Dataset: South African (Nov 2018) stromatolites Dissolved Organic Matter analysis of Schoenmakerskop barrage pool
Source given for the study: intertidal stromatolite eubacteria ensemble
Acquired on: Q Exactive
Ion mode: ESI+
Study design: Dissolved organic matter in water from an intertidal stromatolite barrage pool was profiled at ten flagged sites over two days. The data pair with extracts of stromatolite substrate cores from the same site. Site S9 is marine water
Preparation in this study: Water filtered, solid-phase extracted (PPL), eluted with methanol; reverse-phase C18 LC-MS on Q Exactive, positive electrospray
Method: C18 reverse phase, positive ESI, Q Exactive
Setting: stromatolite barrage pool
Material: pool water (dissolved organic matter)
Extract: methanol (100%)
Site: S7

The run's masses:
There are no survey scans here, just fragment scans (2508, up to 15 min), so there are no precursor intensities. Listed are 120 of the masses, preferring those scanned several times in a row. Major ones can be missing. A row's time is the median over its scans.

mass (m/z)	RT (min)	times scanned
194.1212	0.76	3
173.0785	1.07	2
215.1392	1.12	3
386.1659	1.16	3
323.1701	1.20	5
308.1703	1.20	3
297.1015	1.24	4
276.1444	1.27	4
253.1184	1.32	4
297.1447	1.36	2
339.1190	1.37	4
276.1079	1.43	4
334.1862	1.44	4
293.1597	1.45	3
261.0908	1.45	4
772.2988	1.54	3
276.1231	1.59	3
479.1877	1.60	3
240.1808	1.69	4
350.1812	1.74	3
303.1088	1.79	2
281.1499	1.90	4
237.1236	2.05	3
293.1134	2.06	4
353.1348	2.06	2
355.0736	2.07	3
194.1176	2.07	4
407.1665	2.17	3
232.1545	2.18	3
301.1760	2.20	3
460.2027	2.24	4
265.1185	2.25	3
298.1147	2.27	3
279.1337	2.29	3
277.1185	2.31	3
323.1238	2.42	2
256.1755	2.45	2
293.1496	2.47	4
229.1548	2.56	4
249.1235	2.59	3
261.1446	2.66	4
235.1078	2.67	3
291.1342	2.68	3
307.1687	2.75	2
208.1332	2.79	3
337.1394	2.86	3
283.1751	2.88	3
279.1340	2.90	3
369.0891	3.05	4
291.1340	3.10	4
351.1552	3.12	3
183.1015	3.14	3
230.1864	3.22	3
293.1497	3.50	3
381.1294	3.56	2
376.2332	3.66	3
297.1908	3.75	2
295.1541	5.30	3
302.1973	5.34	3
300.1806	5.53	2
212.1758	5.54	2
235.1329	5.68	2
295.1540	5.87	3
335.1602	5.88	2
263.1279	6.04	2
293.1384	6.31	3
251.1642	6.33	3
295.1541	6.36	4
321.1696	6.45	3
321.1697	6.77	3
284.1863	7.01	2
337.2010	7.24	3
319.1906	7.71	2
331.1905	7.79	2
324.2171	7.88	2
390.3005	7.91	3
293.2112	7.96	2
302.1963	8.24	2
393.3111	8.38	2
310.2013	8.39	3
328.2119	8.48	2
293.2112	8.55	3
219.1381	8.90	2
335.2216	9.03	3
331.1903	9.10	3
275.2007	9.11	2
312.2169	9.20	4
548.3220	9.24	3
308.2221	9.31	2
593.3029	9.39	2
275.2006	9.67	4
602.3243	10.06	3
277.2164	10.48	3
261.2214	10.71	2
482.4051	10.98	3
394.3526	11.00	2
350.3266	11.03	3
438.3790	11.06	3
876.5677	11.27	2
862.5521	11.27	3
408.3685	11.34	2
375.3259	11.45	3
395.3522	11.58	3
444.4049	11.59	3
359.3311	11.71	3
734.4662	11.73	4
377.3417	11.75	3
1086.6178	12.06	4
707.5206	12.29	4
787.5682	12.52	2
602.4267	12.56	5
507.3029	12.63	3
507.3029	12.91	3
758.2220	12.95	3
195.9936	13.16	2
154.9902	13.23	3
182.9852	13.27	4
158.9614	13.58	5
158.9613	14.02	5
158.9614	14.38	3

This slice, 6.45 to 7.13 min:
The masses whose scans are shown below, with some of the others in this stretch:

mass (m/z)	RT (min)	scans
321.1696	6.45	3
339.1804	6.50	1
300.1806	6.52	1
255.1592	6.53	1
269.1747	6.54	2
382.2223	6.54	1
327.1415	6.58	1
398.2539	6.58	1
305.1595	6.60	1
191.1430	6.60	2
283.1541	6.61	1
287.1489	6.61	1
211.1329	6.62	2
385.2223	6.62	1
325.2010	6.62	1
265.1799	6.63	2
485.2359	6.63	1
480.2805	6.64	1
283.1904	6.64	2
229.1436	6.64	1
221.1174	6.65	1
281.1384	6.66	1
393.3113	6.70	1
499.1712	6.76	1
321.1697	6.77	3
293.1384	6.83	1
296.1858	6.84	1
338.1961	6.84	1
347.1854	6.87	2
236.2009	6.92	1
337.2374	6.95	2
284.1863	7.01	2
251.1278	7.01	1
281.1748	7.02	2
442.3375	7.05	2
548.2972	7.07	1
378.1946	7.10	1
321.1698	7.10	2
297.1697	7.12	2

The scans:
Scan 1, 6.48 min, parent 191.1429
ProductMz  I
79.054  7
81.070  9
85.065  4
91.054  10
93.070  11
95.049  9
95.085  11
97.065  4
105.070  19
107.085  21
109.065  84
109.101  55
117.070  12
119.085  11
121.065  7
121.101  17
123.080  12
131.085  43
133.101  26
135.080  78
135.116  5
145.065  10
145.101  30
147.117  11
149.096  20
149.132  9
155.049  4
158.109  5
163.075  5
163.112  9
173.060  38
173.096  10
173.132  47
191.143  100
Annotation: Ion formula C13H19O+; adduct and structure open. Confidence 1.00.
Peak assignments: 79.054 = C6H7+; 81.070 = C6H9+; 85.065 = C5H9O+; 91.054 = C7H7+; 93.070 = C7H9+; 95.049 = C6H7O+; 95.085 = C7H11+; 97.065 = C6H9O+; 105.070 = C8H9+; 107.085 = C8H11+; 109.065 = C7H9O+; 109.101 = C8H13+; 117.070 = C9H9+; 119.085 = C9H11+; 121.065 = C8H9O+; 131.085 = C10H11+; 135.116 = C10H15+; 147.117 = C11H15+; 149.096 = C10H13O+; 149.132 = C11H17+; 163.112 = C11H15O+; 173.132 = C13H17+; 191.143 = precursor

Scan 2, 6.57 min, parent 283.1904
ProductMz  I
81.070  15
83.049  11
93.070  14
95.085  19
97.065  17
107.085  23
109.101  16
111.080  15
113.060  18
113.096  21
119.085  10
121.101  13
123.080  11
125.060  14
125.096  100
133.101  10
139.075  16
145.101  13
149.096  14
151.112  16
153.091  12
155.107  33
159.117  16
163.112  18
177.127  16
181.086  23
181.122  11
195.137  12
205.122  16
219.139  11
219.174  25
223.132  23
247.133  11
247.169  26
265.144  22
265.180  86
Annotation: Ion formula C16H27O4+; adduct and structure open. This scan alone may not settle the call. Confidence 0.98.
Peak assignments: 81.070 = C6H9+; 83.049 = C5H7O+; 93.070 = C7H9+; 95.085 = C7H11+; 97.065 = C6H9O+; 107.085 = C8H11+; 109.101 = C8H13+; 111.080 = C7H11O+; 113.060 = C6H9O2+; 113.096 = C7H13O+; 119.085 = C9H11+; 125.060 = C7H9O2+; 125.096 = C8H13O+; 139.075 = C8H11O2+; 149.096 = C10H13O+; 151.112 = C10H15O+; 153.091 = C9H13O2+; 155.107 = C9H15O2+; 163.112 = C11H15O+; 177.127 = C12H17O+; 181.086 = C10H13O3+; 181.122 = C11H17O2+; 195.137 = C12H19O2+; 205.122 = C13H17O2+; 219.174 = C15H23O+; 223.132 = C13H19O3+; 247.169 = C16H23O2+; 265.180 = C16H25O3+

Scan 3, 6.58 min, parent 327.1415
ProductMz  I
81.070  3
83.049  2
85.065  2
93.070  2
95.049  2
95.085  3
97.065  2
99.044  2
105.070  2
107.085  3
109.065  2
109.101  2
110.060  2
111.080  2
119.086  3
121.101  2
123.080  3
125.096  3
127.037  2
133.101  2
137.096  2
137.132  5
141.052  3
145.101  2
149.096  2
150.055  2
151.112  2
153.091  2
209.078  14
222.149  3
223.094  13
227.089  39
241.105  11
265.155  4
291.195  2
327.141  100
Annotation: Ion C14H24NaO7+, likely [M+Na]+ of C14H24O7; structure open. Confidence 0.97.
Peak assignments: 81.070 = C6H9+; 83.049 = C5H7O+; 85.065 = C5H9O+; 93.070 = C7H9+; 95.049 = C6H7O+; 95.085 = C7H11+; 97.065 = C6H9O+; 99.044 = C5H7O2+; 105.070 = C8H9+; 107.085 = C8H11+; 109.065 = C7H9O+; 109.101 = C8H13+; 111.080 = C7H11O+; 119.086 = C9H11+; 125.096 = C8H13O+; 127.037 = C4H8NaO3+; 137.096 = C9H13O+; 137.132 = C10H17+; 141.052 = C5H10NaO3+; 149.096 = C10H13O+; 151.112 = C10H15O+; 153.091 = C9H13O2+; 209.078 = C9H14NaO4+; 223.094 = C10H16NaO4+; 227.089 = C9H16NaO5+; 241.105 = C10H18NaO5+; 327.141 = precursor

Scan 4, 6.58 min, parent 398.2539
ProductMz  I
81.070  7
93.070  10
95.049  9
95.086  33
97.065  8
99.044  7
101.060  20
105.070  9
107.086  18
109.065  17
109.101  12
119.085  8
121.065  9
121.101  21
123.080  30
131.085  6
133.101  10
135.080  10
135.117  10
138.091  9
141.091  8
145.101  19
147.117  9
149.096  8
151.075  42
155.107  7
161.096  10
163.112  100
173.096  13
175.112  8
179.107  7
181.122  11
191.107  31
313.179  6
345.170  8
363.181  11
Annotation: Ion C21H36NO6+, likely [M+NH4]+ of C21H32O6; structure open. Confidence 0.92.
Peak assignments: 81.070 = C6H9+; 93.070 = C7H9+; 95.049 = C6H7O+; 95.086 = C7H11+; 97.065 = C6H9O+; 99.044 = C5H7O2+; 101.060 = C5H9O2+; 105.070 = C8H9+; 107.086 = C8H11+; 109.065 = C7H9O+; 109.101 = C8H13+; 119.085 = C9H11+; 121.065 = C8H9O+; 131.085 = C10H11+; 135.117 = C10H15+; 141.091 = C8H13O2+; 147.117 = C11H15+; 149.096 = C10H13O+; 151.075 = C9H11O2+; 155.107 = C9H15O2+; 161.096 = C11H13O+; 163.112 = C11H15O+; 173.096 = C12H13O+; 175.112 = C12H15O+; 179.107 = C11H15O2+; 181.122 = C11H17O2+; 191.107 = C12H15O2+; 313.179 = C20H25O3+

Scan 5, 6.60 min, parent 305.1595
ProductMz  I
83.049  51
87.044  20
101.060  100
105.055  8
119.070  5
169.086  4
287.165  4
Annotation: Comes out with scan 3, and together they fit one molecule, C14H24O7, as [M+Na]+ there and [M+H]+ here. That would make the ion C14H25O7+.
Peak assignments: 83.049 = C5H7O+; 87.044 = C4H7O2+; 101.060 = C5H9O2+; 105.055 = C4H9O3+; 119.070 = C5H11O3+; 169.086 = C9H13O3+

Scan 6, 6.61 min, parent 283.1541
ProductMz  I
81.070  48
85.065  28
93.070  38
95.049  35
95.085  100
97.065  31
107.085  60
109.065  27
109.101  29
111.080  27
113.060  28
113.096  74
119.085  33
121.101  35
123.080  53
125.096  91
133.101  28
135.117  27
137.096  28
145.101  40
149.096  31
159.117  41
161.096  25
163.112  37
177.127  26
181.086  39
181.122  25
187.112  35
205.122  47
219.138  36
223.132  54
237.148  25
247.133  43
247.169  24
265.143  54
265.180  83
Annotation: Ion C15H23O5+, likely [M+H]+ of C15H22O5; structure open. Confidence 0.72.
Ranked candidates for C15H22O5 [M+H]+: artemisinin, CC1CCC2C(C)C(=O)OC3OC4(C)CCC1C32OO4 15%; CC1CCC2C(C)C(=O)OC23C2OOC(C)(CCC13)O2 5%; CC1CCC2CC(=O)OC3(C)OC4(C)CCC1C23OO4 5%; CC1CCC2C(C)(C=O)OC3OC4(C)CCC1C32OO4 4%; CC1C2(O)CC34CC(=O)OC3(CC(O)C4C)C1(C)CO2 3%; none of these 68%
Peak assignments: 81.070 = C6H9+; 85.065 = C5H9O+; 93.070 = C7H9+; 95.049 = C6H7O+; 95.085 = C7H11+; 97.065 = C6H9O+; 107.085 = C8H11+; 109.065 = C7H9O+; 109.101 = C8H13+; 111.080 = C7H11O+; 113.060 = C6H9O2+; 113.096 = C7H13O+; 119.085 = C9H11+; 125.096 = C8H13O+; 135.117 = C10H15+; 137.096 = C9H13O+; 149.096 = C10H13O+; 159.117 = C12H15+; 161.096 = C11H13O+; 163.112 = C11H15O+; 177.127 = C12H17O+; 181.086 = C10H13O3+; 181.122 = C11H17O2+; 187.112 = C13H15O+; 205.122 = C13H17O2+; 219.138 = C14H19O2+; 223.132 = C13H19O3+; 237.148 = C14H21O3+; 247.133 = C15H19O3+; 265.143 = C15H21O4+

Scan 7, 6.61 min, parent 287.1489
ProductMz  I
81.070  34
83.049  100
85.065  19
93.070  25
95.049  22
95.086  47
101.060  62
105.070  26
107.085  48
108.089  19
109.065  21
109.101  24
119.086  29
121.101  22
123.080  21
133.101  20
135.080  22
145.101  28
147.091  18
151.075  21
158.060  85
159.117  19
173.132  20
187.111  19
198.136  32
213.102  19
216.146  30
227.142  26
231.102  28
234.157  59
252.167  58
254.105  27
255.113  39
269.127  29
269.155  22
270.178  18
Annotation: Ion formula probably C14H23O6+. Confidence 0.78.
Peak assignments: 81.070 = C6H9+; 83.049 = C5H7O+; 85.065 = C5H9O+; 93.070 = C7H9+; 95.049 = C6H7O+; 95.086 = C7H11+; 101.060 = C5H9O2+; 105.070 = C8H9+; 107.085 = C8H11+; 109.065 = C7H9O+; 109.101 = C8H13+; 119.086 = C9H11+; 151.075 = C9H11O2+; 159.117 = C12H15+; 173.132 = C13H17+; 187.111 = C13H15O+

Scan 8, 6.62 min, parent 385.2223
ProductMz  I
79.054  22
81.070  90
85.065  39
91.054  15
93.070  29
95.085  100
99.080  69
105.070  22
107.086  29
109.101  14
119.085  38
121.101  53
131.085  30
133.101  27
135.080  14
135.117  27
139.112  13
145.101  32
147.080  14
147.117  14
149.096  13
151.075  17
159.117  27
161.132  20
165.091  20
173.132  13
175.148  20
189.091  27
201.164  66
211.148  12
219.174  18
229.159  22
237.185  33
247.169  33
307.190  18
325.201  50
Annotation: Ion formula C20H33O7+; adduct and structure open. Confidence 1.00.
Peak assignments: 79.054 = C6H7+; 81.070 = C6H9+; 85.065 = C5H9O+; 91.054 = C7H7+; 93.070 = C7H9+; 95.085 = C7H11+; 99.080 = C6H11O+; 105.070 = C8H9+; 107.086 = C8H11+; 109.101 = C8H13+; 119.085 = C9H11+; 131.085 = C10H11+; 135.117 = C10H15+; 139.112 = C9H15O+; 147.080 = C10H11O+; 147.117 = C11H15+; 149.096 = C10H13O+; 151.075 = C9H11O2+; 159.117 = C12H15+; 161.132 = C12H17+; 165.091 = C10H13O2+; 173.132 = C13H17+; 175.148 = C13H19+; 189.091 = C12H13O2+; 201.164 = C15H21+; 211.148 = C16H19+; 219.174 = C15H23O+; 237.185 = C15H25O2+; 247.169 = C16H23O2+; 307.190 = C18H27O4+; 325.201 = C18H29O5+

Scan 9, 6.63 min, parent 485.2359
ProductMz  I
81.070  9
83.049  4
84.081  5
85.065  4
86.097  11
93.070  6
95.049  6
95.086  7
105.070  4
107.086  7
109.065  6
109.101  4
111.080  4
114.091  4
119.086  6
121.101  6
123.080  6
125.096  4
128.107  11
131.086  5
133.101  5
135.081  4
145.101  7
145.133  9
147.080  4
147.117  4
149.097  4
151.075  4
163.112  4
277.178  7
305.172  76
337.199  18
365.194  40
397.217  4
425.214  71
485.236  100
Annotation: Mass differences fit C2H4O2 to 425.214, C6H12O6 to 305.172. Fragments with one fitting formula: 163.112 C11H15O+, 149.097 C10H13O+, 147.117 C11H15+, 145.133 C7H17N2O+, 131.086 C10H11+, 128.107 C7H14NO+, 125.096 C8H13O+, 119.086 C9H11+, 114.091 C6H12NO+, 111.080 C7H11O+, 109.101 C8H13+, 109.065 C7H9O+, 107.086 C8H11+, 105.070 C8H9+, 95.086 C7H11+, 95.049 C6H7O+, 93.070 C7H9+, 86.097 C5H12N+, 85.065 C5H9O+, 84.081 C5H10N+, 83.049 C5H7O+, 81.070 C6H9+.

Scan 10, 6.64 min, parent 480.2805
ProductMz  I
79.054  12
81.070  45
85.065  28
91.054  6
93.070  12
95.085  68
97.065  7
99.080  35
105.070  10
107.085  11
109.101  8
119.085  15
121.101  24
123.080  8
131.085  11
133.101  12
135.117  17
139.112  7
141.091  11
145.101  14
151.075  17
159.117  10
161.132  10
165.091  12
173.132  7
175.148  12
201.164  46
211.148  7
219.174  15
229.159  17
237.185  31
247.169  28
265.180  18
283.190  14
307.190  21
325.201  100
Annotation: Ion C22H42NO10+, likely [M+NH4]+ of C22H38O10; structure open. Confidence 0.77.
Peak assignments: 79.054 = C6H7+; 81.070 = C6H9+; 85.065 = C5H9O+; 91.054 = C7H7+; 93.070 = C7H9+; 95.085 = C7H11+; 97.065 = C6H9O+; 99.080 = C6H11O+; 105.070 = C8H9+; 107.085 = C8H11+; 109.101 = C8H13+; 119.085 = C9H11+; 131.085 = C10H11+; 135.117 = C10H15+; 139.112 = C9H15O+; 141.091 = C8H13O2+; 151.075 = C9H11O2+; 159.117 = C12H15+; 161.132 = C12H17+; 165.091 = C10H13O2+; 173.132 = C13H17+; 175.148 = C13H19+; 201.164 = C15H21+; 211.148 = C16H19+; 219.174 = C15H23O+; 229.159 = C16H21O+; 237.185 = C15H25O2+; 247.169 = C16H23O2+; 283.190 = C16H27O4+

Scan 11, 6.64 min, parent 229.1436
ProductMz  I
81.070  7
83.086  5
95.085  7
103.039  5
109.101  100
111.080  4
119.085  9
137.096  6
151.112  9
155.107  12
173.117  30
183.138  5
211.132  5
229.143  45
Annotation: Ion C12H21O4+, likely [M+H]+ of C12H20O4; structure open. Confidence 0.91.
Peak assignments: 81.070 = C6H9+; 83.086 = C6H11+; 95.085 = C7H11+; 103.039 = C4H7O3+; 109.101 = C8H13+; 111.080 = C7H11O+; 119.085 = C9H11+; 137.096 = C9H13O+; 151.112 = C10H15O+; 155.107 = C9H15O2+; 173.117 = C9H17O3+; 183.138 = C11H19O2+; 211.132 = C12H19O3+; 229.143 = precursor

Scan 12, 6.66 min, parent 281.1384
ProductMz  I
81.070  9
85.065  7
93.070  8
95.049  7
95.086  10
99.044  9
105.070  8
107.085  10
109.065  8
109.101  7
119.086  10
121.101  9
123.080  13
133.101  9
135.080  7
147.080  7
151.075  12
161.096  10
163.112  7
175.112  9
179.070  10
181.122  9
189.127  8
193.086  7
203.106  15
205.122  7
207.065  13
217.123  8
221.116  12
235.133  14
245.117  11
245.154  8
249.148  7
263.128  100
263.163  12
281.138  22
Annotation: Ion C15H21O5+, likely [M+H]+ of C15H20O5; structure open. Confidence 0.83.
Peak assignments: 81.070 = C6H9+; 85.065 = C5H9O+; 93.070 = C7H9+; 95.049 = C6H7O+; 95.086 = C7H11+; 99.044 = C5H7O2+; 105.070 = C8H9+; 107.085 = C8H11+; 109.065 = C7H9O+; 109.101 = C8H13+; 119.086 = C9H11+; 147.080 = C10H11O+; 151.075 = C9H11O2+; 161.096 = C11H13O+; 163.112 = C11H15O+; 175.112 = C12H15O+; 179.070 = C10H11O3+; 181.122 = C11H17O2+; 189.127 = C13H17O+; 193.086 = C11H13O3+; 203.106 = C13H15O2+; 205.122 = C13H17O2+; 207.065 = C11H11O4+; 217.123 = C14H17O2+; 235.133 = C14H19O3+; 245.117 = C15H17O3+; 263.128 = C15H19O4+; 281.138 = precursor

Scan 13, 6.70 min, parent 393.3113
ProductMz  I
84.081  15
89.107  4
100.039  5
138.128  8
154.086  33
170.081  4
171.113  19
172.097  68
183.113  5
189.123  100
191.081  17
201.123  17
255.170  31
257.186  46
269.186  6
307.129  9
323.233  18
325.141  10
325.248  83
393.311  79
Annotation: Ion C23H41N2O3+, likely [M+H]+ of C23H40N2O3; structure open. Confidence 0.83.
Peak assignments: 84.081 = C5H10N+; 89.107 = C4H13N2+; 100.039 = C4H6NO2+; 138.128 = C9H16N+; 154.086 = C8H12NO2+; 170.081 = C8H12NO3+; 171.113 = C8H15N2O2+; 172.097 = C8H14NO3+; 183.113 = C9H15N2O2+; 189.123 = C8H17N2O3+; 191.081 = C10H11N2O2+; 201.123 = C9H17N2O3+; 255.170 = C13H23N2O3+; 257.186 = C13H25N2O3+; 269.186 = C14H25N2O3+; 323.233 = C18H31N2O3+; 325.248 = C18H33N2O3+; 393.311 = precursor

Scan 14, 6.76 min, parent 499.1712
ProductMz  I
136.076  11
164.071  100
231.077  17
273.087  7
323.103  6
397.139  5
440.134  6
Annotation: Ion formula probably C25H27N2O9+. Confidence 0.57.
Peak assignments: 136.076 = C8H10NO+; 164.071 = C9H10NO2+; 231.077 = C12H11N2O3+; 273.087 = C14H13N2O4+; 323.103 = C18H15N2O4+; 397.139 = C21H21N2O6+; 440.134 = C23H22NO8+

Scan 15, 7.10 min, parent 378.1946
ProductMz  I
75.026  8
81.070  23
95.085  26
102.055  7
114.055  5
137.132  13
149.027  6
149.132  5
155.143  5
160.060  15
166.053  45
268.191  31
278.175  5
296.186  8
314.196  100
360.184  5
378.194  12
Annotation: Ion C17H32NO6S+, likely [M+H]+ of C17H31NO6S; structure open. Confidence 0.92. Class: Carboxylic acids and derivatives.
Peak assignments: 75.026 = C3H7S+; 81.070 = C6H9+; 95.085 = C7H11+; 102.055 = C4H8NO2+; 114.055 = C5H8NO2+; 137.132 = C10H17+; 149.027 = C5H9O3S+; 149.132 = C11H17+; 155.143 = C10H19O+; 160.060 = C6H10NO4+; 166.053 = C5H12NO3S+; 268.191 = C15H26NO3+; 278.175 = C16H24NO3+; 296.186 = C16H26NO4+; 314.196 = C16H28NO5+; 360.184 = C17H30NO5S+; 378.194 = precursor

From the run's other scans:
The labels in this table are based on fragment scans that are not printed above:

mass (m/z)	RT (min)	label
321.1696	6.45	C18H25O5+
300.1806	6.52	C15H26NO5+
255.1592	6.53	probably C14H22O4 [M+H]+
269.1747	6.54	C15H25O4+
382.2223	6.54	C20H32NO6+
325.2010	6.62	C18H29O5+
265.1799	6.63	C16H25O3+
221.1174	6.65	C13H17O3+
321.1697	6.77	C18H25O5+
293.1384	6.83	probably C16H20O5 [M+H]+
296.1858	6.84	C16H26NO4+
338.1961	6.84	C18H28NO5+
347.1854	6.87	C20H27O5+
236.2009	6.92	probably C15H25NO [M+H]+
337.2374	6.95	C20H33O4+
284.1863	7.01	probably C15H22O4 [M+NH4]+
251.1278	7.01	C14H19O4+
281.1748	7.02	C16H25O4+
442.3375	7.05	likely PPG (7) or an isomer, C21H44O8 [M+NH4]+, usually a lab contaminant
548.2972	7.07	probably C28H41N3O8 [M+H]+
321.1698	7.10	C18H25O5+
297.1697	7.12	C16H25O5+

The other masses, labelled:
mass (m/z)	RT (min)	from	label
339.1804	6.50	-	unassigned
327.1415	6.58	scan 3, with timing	probably [M+Na]+ of the molecule that gives 305.1595 (C14H24O7)
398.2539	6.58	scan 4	probably C21H32O6 [M+NH4]+
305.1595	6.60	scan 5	probably C14H24O7 [M+H]+
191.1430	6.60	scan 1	C13H19O+
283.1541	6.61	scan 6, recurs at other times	probably C15H22O5 [M+H]+ (perhaps background, or a peak's tail)
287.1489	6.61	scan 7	tentatively C14H23O6+
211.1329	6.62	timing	probably [M+H-H2O]+ of the molecule that gives 229.1436 (C12H20O4)
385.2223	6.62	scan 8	C20H33O7+
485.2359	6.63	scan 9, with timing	probably [M+Na]+ of the molecule that gives 480.2805 (C22H38O10)
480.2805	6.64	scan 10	probably C22H38O10 [M+NH4]+
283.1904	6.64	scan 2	probably C16H27O4+
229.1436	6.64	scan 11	probably C12H20O4 [M+H]+
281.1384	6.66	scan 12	probably C15H20O5 [M+H]+
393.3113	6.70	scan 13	probably C23H40N2O3 [M+H]+
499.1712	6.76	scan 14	tentatively C25H27N2O9+
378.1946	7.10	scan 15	probably C17H31NO6S [M+H]+

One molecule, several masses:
- At 6.60 min, 2 masses probably come from one molecule, C14H24O7: 305.1595 [M+H]+ and 327.1415 [M+Na]+.
- At 6.64 min, 2 masses probably come from one molecule, C22H38O10: 480.2805 [M+NH4]+ and 485.2359 [M+Na]+.
- At 6.64 min, 2 masses probably come from one molecule, C12H20O4: 229.1436 [M+H]+ and 211.1329 [M+H-H2O]+.